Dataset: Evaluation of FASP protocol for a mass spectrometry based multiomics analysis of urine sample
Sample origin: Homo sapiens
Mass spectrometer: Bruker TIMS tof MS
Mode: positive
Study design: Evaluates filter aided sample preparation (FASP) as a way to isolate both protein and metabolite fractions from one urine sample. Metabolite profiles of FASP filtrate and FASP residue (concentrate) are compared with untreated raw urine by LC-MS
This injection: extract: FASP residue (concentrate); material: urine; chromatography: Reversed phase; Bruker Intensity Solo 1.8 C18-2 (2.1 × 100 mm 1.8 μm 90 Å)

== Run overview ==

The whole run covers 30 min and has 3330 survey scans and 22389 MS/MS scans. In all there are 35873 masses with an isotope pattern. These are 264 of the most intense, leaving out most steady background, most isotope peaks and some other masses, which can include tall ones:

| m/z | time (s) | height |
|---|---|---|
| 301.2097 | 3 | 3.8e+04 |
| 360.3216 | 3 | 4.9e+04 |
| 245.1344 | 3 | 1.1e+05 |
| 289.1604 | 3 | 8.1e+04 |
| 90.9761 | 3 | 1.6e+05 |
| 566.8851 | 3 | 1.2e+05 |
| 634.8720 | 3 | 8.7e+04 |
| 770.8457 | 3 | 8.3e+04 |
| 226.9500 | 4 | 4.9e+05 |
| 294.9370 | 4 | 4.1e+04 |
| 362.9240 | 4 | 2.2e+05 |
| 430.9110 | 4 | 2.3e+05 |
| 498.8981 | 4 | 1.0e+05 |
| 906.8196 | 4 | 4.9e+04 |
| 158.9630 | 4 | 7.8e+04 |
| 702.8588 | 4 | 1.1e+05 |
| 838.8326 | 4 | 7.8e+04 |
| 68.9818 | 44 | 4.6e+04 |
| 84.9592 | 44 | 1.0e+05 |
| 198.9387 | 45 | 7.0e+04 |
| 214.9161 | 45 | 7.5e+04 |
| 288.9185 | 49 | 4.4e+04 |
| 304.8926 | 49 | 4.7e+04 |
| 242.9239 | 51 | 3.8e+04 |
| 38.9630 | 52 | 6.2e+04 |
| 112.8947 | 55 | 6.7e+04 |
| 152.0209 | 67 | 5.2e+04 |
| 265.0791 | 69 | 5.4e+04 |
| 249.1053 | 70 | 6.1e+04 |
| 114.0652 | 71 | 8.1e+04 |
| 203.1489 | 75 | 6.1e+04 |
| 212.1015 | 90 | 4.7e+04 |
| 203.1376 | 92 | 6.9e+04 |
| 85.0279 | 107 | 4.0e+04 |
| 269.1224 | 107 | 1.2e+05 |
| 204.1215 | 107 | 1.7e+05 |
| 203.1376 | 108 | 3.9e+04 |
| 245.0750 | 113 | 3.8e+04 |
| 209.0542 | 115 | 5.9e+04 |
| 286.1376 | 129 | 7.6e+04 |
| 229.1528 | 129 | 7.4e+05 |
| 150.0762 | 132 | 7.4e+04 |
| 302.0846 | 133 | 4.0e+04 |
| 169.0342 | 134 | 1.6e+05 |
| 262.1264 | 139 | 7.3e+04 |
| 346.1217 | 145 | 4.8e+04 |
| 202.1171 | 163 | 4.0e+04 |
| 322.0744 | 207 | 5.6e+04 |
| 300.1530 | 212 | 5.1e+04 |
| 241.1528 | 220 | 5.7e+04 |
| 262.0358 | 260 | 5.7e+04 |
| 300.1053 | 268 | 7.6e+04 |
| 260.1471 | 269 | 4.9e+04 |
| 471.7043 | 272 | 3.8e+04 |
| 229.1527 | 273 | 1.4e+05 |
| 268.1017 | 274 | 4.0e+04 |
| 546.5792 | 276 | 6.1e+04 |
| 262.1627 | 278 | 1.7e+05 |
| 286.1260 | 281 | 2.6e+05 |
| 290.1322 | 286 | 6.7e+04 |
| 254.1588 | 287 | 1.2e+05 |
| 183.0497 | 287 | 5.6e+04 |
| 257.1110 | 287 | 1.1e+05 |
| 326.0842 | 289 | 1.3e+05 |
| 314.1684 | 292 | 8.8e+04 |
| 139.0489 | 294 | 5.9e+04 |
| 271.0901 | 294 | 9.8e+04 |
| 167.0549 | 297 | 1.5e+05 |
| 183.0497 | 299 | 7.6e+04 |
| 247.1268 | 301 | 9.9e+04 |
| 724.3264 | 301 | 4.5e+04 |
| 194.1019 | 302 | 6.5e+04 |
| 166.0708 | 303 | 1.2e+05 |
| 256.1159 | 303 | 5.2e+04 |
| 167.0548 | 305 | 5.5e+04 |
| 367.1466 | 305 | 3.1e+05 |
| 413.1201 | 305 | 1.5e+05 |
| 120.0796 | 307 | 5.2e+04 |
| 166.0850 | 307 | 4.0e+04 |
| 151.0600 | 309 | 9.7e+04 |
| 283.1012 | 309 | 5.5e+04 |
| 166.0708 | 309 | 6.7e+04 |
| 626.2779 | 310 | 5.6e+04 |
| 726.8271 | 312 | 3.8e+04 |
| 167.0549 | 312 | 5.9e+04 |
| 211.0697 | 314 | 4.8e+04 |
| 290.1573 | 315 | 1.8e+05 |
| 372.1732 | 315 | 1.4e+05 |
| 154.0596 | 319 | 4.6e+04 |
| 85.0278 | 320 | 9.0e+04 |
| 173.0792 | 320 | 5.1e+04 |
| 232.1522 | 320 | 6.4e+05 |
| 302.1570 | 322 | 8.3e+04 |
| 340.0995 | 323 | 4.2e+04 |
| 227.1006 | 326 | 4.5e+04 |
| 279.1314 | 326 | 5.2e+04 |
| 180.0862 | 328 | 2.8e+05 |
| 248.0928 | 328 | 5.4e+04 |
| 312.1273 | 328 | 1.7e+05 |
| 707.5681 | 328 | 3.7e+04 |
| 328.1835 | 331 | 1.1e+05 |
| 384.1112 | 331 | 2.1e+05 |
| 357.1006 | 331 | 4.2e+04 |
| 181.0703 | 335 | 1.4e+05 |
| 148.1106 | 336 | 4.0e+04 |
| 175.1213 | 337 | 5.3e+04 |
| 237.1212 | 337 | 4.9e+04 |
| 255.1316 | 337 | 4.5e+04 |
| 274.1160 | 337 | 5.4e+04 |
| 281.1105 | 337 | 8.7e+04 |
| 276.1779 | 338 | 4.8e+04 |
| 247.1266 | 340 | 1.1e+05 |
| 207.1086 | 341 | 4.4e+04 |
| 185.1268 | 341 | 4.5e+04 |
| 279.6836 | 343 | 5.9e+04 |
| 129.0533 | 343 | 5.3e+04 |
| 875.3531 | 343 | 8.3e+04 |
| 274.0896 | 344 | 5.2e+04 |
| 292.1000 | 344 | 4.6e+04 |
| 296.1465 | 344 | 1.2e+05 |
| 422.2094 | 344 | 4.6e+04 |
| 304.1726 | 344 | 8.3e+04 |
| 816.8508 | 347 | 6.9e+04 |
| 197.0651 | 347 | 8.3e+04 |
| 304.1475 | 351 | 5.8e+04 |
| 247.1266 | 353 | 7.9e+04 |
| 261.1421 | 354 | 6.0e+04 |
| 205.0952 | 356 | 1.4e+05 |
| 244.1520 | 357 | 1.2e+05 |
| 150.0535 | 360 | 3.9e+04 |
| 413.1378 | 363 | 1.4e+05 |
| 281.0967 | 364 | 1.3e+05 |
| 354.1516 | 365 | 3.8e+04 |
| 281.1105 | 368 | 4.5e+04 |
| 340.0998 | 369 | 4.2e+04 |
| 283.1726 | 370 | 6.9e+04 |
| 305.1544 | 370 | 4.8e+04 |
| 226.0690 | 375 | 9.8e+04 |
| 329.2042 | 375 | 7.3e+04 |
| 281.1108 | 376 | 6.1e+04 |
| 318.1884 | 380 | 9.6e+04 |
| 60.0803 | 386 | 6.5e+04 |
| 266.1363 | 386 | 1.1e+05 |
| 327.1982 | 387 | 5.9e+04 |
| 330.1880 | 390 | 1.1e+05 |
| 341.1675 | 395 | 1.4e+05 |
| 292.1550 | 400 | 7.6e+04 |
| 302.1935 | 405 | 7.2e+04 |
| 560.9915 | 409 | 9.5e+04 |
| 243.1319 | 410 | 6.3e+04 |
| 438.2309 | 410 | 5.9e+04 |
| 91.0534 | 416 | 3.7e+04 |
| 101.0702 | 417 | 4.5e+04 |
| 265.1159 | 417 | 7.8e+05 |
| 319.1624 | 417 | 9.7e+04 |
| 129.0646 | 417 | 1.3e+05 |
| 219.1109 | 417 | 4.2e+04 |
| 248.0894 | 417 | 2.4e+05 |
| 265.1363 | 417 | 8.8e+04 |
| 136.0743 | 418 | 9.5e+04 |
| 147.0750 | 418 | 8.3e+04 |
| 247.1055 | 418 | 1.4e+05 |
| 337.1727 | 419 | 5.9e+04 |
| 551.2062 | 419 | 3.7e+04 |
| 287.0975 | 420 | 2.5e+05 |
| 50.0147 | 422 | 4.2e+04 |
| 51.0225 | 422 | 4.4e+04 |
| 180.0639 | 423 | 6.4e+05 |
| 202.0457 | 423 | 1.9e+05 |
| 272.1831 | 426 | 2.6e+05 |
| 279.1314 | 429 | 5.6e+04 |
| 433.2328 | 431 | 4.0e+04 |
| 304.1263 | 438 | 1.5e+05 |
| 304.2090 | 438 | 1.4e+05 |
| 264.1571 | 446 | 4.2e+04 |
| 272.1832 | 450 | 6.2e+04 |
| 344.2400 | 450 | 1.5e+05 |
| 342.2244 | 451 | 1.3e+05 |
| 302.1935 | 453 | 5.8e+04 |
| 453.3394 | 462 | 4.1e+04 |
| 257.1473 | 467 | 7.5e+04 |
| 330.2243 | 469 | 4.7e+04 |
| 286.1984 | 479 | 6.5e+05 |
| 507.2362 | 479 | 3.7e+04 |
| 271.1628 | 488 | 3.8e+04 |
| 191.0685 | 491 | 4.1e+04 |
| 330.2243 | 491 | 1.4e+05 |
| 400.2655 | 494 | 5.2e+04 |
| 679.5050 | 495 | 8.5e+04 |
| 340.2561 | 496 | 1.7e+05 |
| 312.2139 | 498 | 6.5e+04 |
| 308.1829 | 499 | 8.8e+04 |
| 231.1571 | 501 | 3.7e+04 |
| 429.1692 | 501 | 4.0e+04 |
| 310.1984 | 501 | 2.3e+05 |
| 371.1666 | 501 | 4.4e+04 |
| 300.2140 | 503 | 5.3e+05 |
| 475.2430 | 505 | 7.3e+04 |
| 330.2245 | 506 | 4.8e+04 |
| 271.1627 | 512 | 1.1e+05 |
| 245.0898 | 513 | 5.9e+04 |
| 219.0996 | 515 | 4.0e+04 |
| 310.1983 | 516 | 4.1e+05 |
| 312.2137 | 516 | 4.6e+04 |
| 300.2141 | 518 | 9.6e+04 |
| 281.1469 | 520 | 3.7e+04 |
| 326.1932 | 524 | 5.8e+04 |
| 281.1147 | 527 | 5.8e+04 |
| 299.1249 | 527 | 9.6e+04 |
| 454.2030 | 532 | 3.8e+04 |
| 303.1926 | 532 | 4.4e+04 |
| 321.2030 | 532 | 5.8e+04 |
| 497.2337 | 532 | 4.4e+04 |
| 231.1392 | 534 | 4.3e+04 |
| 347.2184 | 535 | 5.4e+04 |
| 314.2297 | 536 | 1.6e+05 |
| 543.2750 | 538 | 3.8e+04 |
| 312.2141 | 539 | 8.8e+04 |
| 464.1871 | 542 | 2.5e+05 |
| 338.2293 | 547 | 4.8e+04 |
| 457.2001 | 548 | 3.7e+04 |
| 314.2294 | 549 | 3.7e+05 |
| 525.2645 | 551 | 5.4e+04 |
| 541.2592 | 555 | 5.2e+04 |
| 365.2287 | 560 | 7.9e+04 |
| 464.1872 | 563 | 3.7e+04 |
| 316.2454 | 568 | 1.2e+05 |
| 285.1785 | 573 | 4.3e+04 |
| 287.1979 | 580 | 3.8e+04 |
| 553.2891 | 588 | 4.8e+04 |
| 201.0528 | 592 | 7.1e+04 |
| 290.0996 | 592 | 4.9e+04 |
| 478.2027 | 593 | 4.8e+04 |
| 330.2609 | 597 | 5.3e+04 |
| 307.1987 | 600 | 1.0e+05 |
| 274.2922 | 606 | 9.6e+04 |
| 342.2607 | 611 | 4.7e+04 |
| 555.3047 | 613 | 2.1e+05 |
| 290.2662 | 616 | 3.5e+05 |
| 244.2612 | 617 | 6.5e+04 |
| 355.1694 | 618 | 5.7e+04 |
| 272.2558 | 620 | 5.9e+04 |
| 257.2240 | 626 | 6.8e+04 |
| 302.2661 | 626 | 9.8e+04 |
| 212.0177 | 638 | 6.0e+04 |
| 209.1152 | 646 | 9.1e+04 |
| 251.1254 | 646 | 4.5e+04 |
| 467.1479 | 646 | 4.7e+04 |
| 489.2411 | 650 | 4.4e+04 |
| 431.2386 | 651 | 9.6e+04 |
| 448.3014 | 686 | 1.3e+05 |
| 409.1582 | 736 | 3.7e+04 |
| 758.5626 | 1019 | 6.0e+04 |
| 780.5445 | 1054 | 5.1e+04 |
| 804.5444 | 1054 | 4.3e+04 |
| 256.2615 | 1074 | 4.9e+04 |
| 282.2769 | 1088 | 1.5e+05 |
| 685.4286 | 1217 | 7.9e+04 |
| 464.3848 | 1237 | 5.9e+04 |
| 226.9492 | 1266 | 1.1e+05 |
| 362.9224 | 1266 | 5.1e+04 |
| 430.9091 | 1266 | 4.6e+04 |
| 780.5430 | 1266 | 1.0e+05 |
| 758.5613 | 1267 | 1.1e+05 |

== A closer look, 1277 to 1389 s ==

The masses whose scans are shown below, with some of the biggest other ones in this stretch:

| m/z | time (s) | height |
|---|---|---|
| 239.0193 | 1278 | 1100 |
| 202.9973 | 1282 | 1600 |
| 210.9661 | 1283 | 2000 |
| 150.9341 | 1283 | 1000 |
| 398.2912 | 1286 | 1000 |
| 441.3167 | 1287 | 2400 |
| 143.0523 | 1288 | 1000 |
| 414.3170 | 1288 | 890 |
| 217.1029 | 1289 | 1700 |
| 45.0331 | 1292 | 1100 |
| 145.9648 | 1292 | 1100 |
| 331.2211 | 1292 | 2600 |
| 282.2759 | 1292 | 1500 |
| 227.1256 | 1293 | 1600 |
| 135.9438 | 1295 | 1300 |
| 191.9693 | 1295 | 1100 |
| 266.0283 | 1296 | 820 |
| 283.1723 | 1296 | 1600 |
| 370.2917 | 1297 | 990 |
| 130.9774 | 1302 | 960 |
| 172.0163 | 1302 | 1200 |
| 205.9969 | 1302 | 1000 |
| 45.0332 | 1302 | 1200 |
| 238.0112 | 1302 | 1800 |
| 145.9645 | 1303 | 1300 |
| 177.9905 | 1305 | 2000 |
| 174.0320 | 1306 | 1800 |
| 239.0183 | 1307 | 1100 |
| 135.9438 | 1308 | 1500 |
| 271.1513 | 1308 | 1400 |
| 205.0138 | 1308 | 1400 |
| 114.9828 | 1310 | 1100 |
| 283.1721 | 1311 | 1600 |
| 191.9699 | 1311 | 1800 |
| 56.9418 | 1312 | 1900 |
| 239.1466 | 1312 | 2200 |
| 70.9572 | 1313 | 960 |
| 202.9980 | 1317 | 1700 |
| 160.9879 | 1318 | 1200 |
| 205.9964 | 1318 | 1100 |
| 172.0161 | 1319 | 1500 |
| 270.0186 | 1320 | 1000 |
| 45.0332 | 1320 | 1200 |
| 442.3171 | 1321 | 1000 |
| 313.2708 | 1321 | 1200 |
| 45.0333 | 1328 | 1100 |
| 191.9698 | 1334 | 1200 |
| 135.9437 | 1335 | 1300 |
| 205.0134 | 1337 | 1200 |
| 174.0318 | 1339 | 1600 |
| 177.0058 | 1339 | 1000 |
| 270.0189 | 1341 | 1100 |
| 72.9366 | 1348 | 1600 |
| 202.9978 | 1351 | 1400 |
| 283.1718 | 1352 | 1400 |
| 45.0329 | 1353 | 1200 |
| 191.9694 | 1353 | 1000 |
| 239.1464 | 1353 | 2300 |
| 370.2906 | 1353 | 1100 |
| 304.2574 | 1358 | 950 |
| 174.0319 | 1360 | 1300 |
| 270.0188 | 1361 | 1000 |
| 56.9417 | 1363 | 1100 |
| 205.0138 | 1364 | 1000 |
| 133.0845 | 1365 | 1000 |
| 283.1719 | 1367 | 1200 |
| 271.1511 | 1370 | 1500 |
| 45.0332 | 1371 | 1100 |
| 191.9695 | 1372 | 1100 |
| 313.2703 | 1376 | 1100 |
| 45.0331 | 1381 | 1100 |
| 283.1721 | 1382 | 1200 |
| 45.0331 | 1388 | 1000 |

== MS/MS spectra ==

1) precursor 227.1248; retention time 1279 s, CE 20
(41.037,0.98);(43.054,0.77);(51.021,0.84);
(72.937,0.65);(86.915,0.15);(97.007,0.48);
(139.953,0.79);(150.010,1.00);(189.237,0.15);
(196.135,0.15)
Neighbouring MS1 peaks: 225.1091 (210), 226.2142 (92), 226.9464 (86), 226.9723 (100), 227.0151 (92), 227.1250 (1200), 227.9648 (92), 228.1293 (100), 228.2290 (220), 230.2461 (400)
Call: Tentative composition C12H19O4+. This scan alone may not settle the call. Some main peaks are unassigned, so the spectrum may be mixed.

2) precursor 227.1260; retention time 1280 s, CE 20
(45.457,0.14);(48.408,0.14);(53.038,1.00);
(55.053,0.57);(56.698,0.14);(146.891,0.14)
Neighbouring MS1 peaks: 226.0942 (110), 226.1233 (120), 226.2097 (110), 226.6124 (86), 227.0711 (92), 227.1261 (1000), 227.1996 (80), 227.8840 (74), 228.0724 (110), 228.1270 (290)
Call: Tentative composition C12H19O4+. (p = 0.85).
Annotated peaks:
55.053 C4H7+
53.038 C4H5+

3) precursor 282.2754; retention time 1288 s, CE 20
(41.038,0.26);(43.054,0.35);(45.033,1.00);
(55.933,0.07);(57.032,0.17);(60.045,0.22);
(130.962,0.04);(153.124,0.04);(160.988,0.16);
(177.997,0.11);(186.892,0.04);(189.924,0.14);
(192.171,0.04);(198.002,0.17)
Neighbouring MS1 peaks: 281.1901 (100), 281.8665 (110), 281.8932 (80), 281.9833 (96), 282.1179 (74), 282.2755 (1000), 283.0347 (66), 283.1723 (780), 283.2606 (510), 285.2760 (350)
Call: Tentative composition C18H36NO+. This scan alone may not settle the call. (p = 0.86).
Chance of each structure for C18H37NO2 [M+H-H2O]+:
5% Palmitoylethanolamide, CCCCCCCCCCCCCCCC(=O)NCCO
95% other
Annotated peaks:
57.032 C3H5O+
45.033 C2H5O+
43.054 C3H7+
41.038 C3H5+

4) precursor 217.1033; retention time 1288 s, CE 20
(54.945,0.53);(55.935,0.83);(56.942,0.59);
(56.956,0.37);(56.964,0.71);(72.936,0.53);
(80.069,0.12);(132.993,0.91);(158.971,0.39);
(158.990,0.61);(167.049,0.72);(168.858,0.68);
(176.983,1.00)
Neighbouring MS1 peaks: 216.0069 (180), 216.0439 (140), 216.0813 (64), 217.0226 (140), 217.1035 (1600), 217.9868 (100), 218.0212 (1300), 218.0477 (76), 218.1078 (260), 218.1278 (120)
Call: Likely inorganic or metal-containing ion. This scan alone may not settle the call. (p = 0.76)

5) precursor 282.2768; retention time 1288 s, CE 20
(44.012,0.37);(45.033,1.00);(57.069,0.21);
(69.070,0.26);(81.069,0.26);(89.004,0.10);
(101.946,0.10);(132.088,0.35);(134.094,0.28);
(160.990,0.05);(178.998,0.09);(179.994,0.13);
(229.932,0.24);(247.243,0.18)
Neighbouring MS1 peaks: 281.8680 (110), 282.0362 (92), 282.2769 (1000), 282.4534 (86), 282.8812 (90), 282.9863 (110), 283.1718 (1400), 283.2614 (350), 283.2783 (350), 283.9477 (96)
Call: Tentative composition C18H36NO+. (p = 0.71).
Chance of each structure for C18H37NO2 [M+H-H2O]+:
17% Palmitoylethanolamide, CCCCCCCCCCCCCCCC(=O)NCCO
83% other
Annotated peaks:
81.069 C6H9+
69.070 C5H9+
57.069 C4H9+
45.033 C2H5O+
44.012 CH2NO+

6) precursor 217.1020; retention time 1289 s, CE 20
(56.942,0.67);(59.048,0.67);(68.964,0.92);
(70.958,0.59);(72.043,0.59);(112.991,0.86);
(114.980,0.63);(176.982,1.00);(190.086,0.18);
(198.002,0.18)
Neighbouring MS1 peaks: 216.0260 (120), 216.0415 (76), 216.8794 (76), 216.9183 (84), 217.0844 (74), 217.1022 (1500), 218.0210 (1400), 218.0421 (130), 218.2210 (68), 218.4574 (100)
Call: Likely inorganic or metal-containing ion. This scan alone may not settle the call. (p = 0.78)

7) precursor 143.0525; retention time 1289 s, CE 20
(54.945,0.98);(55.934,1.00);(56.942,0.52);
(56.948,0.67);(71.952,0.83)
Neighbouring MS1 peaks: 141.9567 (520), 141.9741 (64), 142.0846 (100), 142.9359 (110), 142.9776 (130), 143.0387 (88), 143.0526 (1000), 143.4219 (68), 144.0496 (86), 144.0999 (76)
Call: Tentative composition C2H8N4NaO2+. Another ion of the same compound would help confirm this. Some main peaks are unassigned, so the spectrum may be mixed.

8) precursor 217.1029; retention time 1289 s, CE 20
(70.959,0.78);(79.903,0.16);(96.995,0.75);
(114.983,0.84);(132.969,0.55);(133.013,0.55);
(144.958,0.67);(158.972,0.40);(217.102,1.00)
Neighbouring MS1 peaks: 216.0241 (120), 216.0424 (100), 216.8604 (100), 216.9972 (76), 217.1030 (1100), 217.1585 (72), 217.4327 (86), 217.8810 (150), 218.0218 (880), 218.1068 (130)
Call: Likely inorganic or metal-containing ion. This scan alone may not settle the call. (p = 0.74)

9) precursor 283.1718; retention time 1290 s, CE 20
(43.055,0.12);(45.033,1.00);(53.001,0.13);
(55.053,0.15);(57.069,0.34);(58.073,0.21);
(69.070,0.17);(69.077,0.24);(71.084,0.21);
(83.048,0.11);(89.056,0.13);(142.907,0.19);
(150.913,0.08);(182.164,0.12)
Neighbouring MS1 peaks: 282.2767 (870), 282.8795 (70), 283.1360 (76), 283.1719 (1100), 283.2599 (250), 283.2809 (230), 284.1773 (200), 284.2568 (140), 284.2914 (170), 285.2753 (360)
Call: By mass alone: 57.069 C4H9+, 45.033 C2H5O+. Tentative formulas, best first: C12H27O7+ 0.18.

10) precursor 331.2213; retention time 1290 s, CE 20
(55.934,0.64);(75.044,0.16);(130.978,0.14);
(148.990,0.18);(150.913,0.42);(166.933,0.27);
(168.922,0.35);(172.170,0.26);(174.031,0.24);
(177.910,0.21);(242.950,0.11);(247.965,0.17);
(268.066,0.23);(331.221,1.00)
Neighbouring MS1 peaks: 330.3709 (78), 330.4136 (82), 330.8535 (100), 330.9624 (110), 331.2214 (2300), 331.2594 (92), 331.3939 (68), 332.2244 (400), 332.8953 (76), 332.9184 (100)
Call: By mass alone: 75.044 C3H7O2+.

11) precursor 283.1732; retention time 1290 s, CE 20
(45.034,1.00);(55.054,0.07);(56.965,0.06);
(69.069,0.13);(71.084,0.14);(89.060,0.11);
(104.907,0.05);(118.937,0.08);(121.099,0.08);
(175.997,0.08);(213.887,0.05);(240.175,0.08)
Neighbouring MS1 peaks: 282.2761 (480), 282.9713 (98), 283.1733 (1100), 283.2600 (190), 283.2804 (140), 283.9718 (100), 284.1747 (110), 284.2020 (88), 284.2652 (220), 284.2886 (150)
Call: By mass alone: 55.054 C4H7+, 45.034 C2H5O+. Tentative formulas, best first: C12H27O7+ 0.17.

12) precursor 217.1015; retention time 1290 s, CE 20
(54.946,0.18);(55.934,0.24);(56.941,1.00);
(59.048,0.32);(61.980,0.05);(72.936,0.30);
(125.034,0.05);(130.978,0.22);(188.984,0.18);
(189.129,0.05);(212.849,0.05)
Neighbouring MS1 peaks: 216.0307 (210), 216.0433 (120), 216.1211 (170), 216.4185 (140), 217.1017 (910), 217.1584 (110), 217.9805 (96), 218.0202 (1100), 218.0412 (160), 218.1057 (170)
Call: Likely inorganic or metal-containing ion. This scan alone may not settle the call. (p = 0.78)

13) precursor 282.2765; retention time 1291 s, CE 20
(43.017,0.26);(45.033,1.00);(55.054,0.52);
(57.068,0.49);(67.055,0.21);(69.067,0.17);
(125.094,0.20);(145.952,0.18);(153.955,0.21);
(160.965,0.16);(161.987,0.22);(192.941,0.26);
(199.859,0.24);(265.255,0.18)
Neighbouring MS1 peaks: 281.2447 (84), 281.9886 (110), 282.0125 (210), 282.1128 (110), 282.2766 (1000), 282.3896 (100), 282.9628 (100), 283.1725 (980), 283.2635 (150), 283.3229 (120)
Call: Ion formula C18H36NO+; adduct and structure open.

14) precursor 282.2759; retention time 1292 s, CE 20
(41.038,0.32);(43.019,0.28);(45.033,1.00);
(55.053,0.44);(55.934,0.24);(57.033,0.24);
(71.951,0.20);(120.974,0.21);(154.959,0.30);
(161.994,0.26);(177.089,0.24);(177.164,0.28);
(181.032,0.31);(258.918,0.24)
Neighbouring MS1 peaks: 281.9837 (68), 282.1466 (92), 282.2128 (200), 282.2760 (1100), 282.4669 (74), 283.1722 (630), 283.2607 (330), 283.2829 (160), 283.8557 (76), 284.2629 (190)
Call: Tentative composition C18H36NO+. This scan alone may not settle the call. Some main peaks are unassigned, so the spectrum may be mixed.

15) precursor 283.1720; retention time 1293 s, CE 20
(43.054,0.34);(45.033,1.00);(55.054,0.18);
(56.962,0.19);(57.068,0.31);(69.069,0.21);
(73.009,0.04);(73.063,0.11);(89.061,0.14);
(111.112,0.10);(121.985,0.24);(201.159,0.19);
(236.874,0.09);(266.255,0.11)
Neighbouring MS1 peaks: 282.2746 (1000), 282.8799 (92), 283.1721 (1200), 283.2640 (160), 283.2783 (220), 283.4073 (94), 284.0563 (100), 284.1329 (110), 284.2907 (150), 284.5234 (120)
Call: Tentative composition C12H27O7+. The call may need more than this one scan. (p = 0.76).
Chance of each structure for C12H26O7 [M+H]+:
56% Hexaethylene glycol, OCCOCCOCCOCCOCCOCCO
44% other
Annotated peaks:
73.063 C4H9O+
69.069 C5H9+
55.054 C4H7+
45.033 C2H5O+
43.054 C3H7+

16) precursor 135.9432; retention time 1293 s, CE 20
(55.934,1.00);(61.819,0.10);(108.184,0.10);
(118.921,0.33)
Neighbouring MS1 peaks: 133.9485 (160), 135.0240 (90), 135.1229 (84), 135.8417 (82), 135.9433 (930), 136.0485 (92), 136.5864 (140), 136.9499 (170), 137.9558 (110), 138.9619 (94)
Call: Likely inorganic or metal-containing ion. This scan alone may not settle the call. (p = 0.66)

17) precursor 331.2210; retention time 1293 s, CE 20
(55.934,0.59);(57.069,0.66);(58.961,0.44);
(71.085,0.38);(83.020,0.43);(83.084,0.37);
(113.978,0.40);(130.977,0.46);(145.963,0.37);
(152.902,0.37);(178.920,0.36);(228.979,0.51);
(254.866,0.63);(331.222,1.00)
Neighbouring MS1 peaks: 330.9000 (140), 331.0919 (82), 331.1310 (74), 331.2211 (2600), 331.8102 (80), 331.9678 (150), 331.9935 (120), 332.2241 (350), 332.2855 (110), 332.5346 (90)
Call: By mass alone: 71.085 C5H11+.

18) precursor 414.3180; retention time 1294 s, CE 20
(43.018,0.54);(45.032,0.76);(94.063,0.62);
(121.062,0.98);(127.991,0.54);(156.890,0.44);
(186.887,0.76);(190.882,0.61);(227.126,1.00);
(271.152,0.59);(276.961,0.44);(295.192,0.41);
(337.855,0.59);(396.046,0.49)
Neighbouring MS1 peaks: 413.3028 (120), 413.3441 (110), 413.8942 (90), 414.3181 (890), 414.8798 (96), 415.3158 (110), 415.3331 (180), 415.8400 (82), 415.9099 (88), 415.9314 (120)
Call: Tentative composition C23H44NO5+. This scan alone may not settle the call. Some main peaks are unassigned, so the spectrum may be mixed.

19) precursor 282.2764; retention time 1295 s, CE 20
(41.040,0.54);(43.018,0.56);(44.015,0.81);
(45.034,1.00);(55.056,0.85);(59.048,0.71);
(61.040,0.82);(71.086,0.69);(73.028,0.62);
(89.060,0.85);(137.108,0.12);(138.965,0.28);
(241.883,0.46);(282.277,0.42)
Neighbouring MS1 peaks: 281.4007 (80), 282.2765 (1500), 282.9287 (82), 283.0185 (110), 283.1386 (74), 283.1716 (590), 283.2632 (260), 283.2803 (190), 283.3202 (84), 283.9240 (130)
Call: Tentative composition C18H36NO+.

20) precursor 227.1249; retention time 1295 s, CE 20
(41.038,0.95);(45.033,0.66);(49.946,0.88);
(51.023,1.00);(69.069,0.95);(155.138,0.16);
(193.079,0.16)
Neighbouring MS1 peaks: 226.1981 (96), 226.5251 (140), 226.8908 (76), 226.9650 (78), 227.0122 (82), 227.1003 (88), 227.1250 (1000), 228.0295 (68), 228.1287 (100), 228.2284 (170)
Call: By mass alone: 69.069 C5H9+, 41.038 C3H5+.

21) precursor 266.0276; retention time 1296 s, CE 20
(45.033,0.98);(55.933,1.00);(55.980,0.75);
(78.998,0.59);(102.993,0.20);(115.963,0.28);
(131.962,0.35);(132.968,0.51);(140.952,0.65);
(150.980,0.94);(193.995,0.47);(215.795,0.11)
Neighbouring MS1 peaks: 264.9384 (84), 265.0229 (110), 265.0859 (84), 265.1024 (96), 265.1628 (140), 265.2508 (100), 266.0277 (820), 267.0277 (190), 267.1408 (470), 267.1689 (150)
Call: Likely inorganic or metal-containing ion. (p = 0.65)

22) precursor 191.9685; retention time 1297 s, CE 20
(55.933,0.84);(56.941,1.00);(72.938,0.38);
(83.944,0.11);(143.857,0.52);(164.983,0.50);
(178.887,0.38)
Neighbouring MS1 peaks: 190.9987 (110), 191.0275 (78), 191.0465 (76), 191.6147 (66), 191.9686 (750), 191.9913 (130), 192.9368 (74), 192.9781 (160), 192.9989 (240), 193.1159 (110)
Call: Likely iron adduct ion: FeC2H6N3O4+. (p = 0.55)

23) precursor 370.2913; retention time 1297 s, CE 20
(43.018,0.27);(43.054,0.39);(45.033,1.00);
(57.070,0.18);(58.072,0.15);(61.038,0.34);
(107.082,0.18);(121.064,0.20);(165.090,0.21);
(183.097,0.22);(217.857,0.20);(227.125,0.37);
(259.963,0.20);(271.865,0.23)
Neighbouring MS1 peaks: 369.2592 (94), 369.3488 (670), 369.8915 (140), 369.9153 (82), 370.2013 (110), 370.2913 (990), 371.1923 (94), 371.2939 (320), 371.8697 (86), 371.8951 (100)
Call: Tentative composition C21H40NO4+. (p = 0.79).
Annotated peaks:
165.090 C10H13O2+
121.064 C8H9O+
57.070 C4H9+
45.033 C2H5O+
43.054 C3H7+
43.018 C2H3O+

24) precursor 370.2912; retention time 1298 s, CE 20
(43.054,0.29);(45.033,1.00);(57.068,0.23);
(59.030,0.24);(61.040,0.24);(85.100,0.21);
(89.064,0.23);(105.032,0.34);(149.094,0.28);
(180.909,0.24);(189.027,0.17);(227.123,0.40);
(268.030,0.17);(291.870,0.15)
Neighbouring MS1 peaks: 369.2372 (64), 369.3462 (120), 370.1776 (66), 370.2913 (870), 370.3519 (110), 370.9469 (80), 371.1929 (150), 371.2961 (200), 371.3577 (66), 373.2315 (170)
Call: Tentative composition C21H40NO4+. This scan alone may not settle the call. Some main peaks are unassigned, so the spectrum may be mixed.

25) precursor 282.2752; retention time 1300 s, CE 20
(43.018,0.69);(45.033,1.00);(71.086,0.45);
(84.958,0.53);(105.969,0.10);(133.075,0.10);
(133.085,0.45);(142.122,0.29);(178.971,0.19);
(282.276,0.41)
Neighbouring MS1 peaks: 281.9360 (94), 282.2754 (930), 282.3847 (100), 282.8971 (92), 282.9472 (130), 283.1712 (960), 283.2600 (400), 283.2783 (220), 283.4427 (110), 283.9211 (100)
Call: Tentative composition C18H36NO+. This scan alone may not settle the call. (p = 0.85) The spectrum may be mixed.
Annotated peaks:
282.276 C18H36NO+ precursor
142.122 C8H16NO+
45.033 C2H5O+
43.018 C2H3O+

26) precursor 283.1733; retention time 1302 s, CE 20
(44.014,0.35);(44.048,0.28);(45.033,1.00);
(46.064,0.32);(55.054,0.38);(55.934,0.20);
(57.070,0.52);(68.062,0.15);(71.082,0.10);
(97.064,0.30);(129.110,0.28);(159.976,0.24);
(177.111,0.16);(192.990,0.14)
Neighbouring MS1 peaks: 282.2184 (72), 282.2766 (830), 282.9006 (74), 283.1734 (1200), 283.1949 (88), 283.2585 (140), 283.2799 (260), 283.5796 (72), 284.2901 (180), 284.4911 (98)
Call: By mass alone: 97.064 C6H9O+, 57.070 C4H9+, 55.054 C4H7+, 46.064 C2H8N+, 45.033 C2H5O+. Tentative formulas, best first: C13H23N4O3+ 0.14.

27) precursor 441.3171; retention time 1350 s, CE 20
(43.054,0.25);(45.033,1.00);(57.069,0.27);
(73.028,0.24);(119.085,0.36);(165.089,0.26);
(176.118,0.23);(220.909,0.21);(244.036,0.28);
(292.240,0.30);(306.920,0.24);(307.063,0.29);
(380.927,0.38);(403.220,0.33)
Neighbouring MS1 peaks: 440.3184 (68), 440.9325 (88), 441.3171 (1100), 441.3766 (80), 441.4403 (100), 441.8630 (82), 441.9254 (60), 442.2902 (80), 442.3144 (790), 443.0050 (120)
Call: By mass alone: 119.085 C9H11+, 73.028 C3H5O2+, 45.033 C2H5O+, 43.054 C3H7+.

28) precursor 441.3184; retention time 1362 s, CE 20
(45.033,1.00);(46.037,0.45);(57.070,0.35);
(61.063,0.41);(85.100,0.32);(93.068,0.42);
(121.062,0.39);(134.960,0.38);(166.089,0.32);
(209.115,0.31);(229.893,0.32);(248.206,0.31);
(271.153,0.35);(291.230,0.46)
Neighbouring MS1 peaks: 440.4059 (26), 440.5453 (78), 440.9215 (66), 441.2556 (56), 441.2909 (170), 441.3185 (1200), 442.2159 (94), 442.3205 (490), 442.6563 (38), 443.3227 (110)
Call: By mass alone: 85.100 C6H13+, 57.070 C4H9+, 45.033 C2H5O+.

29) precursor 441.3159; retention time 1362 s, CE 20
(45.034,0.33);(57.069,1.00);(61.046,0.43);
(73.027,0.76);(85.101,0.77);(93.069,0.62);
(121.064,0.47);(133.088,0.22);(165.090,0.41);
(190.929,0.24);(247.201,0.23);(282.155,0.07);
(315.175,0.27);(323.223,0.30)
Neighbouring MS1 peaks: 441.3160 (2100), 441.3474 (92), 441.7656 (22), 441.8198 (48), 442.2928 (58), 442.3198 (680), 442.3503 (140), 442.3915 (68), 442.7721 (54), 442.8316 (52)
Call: By mass alone: 165.090 C10H13O2+, 121.064 C8H9O+, 93.069 C7H9+, 85.101 C6H13+.

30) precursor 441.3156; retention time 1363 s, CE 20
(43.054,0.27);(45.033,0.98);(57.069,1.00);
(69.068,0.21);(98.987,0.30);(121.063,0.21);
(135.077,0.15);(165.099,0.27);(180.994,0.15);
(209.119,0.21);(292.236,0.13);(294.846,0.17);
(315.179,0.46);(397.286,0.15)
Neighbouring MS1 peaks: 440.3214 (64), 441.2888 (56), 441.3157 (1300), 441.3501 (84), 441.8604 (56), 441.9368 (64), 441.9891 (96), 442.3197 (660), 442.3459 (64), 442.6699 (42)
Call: By mass alone: 57.069 C4H9+, 45.033 C2H5O+, 43.054 C3H7+.

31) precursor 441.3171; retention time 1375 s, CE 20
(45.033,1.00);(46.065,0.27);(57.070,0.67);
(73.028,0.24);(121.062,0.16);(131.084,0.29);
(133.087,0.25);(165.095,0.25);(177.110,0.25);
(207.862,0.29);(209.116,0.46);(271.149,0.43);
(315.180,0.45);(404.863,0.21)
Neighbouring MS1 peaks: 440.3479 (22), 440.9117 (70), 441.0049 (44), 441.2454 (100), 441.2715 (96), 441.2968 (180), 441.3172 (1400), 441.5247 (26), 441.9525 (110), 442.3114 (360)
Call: By mass alone: 73.028 C3H5O2+, 57.070 C4H9+, 46.065 C2H8N+, 45.033 C2H5O+.

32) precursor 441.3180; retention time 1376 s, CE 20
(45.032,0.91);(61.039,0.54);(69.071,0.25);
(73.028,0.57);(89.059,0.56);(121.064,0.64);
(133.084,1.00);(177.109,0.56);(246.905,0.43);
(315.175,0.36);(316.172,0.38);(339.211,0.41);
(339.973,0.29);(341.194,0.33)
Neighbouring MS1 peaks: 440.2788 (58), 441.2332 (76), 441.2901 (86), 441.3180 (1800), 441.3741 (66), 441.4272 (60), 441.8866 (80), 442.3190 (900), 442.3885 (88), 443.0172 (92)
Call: Tentative composition C25H45O6+. This scan alone may not settle the call. Some main peaks are unassigned, so the spectrum may be mixed.

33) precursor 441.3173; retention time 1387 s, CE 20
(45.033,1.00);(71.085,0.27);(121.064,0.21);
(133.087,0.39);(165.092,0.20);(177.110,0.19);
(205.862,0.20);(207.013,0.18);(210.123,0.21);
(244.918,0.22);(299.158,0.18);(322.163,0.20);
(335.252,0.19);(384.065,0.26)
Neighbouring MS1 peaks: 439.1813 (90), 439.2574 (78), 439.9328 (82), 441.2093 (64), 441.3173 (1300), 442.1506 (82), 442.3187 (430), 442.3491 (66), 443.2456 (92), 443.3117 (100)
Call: Likely formula C25H44O6 ([M+H]+, ion C25H45O6+).

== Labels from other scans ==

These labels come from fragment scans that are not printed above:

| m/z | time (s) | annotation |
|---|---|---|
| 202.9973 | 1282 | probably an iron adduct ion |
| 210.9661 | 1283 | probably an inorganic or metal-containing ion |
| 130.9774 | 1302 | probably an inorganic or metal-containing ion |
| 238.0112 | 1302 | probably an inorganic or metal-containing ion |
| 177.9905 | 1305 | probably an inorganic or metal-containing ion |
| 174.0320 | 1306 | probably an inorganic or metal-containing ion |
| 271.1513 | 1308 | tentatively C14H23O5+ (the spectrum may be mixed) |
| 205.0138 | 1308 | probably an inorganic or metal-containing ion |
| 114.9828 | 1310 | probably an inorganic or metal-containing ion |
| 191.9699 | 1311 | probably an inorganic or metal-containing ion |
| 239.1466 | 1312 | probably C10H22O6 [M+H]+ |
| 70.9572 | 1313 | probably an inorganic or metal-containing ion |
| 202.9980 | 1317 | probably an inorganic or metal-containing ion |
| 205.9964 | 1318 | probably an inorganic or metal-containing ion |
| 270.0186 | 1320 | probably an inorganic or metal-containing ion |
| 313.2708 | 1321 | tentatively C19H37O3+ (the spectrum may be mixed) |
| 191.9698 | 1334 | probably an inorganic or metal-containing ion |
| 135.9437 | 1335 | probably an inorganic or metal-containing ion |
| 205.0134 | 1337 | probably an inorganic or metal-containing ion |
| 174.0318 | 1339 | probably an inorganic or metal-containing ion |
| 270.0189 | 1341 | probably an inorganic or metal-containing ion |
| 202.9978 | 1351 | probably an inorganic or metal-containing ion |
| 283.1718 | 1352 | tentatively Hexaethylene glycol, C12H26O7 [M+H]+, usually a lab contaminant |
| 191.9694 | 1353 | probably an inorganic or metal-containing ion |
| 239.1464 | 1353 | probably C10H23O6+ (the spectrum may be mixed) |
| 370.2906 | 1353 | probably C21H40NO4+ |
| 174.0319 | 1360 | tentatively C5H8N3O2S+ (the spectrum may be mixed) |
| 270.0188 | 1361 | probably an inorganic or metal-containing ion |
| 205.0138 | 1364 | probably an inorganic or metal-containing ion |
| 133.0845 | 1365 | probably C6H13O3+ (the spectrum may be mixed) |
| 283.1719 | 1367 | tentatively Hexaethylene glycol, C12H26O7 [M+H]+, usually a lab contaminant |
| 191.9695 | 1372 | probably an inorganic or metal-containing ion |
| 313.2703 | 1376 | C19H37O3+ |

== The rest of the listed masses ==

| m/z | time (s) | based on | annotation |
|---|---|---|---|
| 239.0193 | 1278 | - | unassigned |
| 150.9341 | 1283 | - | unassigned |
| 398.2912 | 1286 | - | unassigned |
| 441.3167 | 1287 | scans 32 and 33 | probably C25H44O6 [M+H]+ |
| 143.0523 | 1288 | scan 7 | tentatively C2H8N4NaO2+ (the spectrum may be mixed) |
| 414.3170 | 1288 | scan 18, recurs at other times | tentatively C23H44NO5+ (the spectrum may be mixed) (perhaps background, or a peak's tail) |
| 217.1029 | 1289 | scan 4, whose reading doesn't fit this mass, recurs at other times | unassigned (perhaps background, or a peak's tail) |
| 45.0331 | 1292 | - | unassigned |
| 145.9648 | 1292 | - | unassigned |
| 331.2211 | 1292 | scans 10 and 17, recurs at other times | unassigned (perhaps background, or a peak's tail) |
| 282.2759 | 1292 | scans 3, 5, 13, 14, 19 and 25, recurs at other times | tentatively C18H36NO+ (perhaps background, or a peak's tail) |
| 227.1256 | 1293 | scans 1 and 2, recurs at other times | tentatively C12H19O4+ (the spectrum may be mixed) (perhaps background, or a peak's tail) |
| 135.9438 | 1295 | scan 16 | probably an inorganic or metal-containing ion |
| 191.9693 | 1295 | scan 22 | probably an iron adduct ion |
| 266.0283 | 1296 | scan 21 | probably an inorganic or metal-containing ion |
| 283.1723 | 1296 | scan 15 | tentatively C12H27O7+ |
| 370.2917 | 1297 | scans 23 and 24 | tentatively C21H40NO4+ |
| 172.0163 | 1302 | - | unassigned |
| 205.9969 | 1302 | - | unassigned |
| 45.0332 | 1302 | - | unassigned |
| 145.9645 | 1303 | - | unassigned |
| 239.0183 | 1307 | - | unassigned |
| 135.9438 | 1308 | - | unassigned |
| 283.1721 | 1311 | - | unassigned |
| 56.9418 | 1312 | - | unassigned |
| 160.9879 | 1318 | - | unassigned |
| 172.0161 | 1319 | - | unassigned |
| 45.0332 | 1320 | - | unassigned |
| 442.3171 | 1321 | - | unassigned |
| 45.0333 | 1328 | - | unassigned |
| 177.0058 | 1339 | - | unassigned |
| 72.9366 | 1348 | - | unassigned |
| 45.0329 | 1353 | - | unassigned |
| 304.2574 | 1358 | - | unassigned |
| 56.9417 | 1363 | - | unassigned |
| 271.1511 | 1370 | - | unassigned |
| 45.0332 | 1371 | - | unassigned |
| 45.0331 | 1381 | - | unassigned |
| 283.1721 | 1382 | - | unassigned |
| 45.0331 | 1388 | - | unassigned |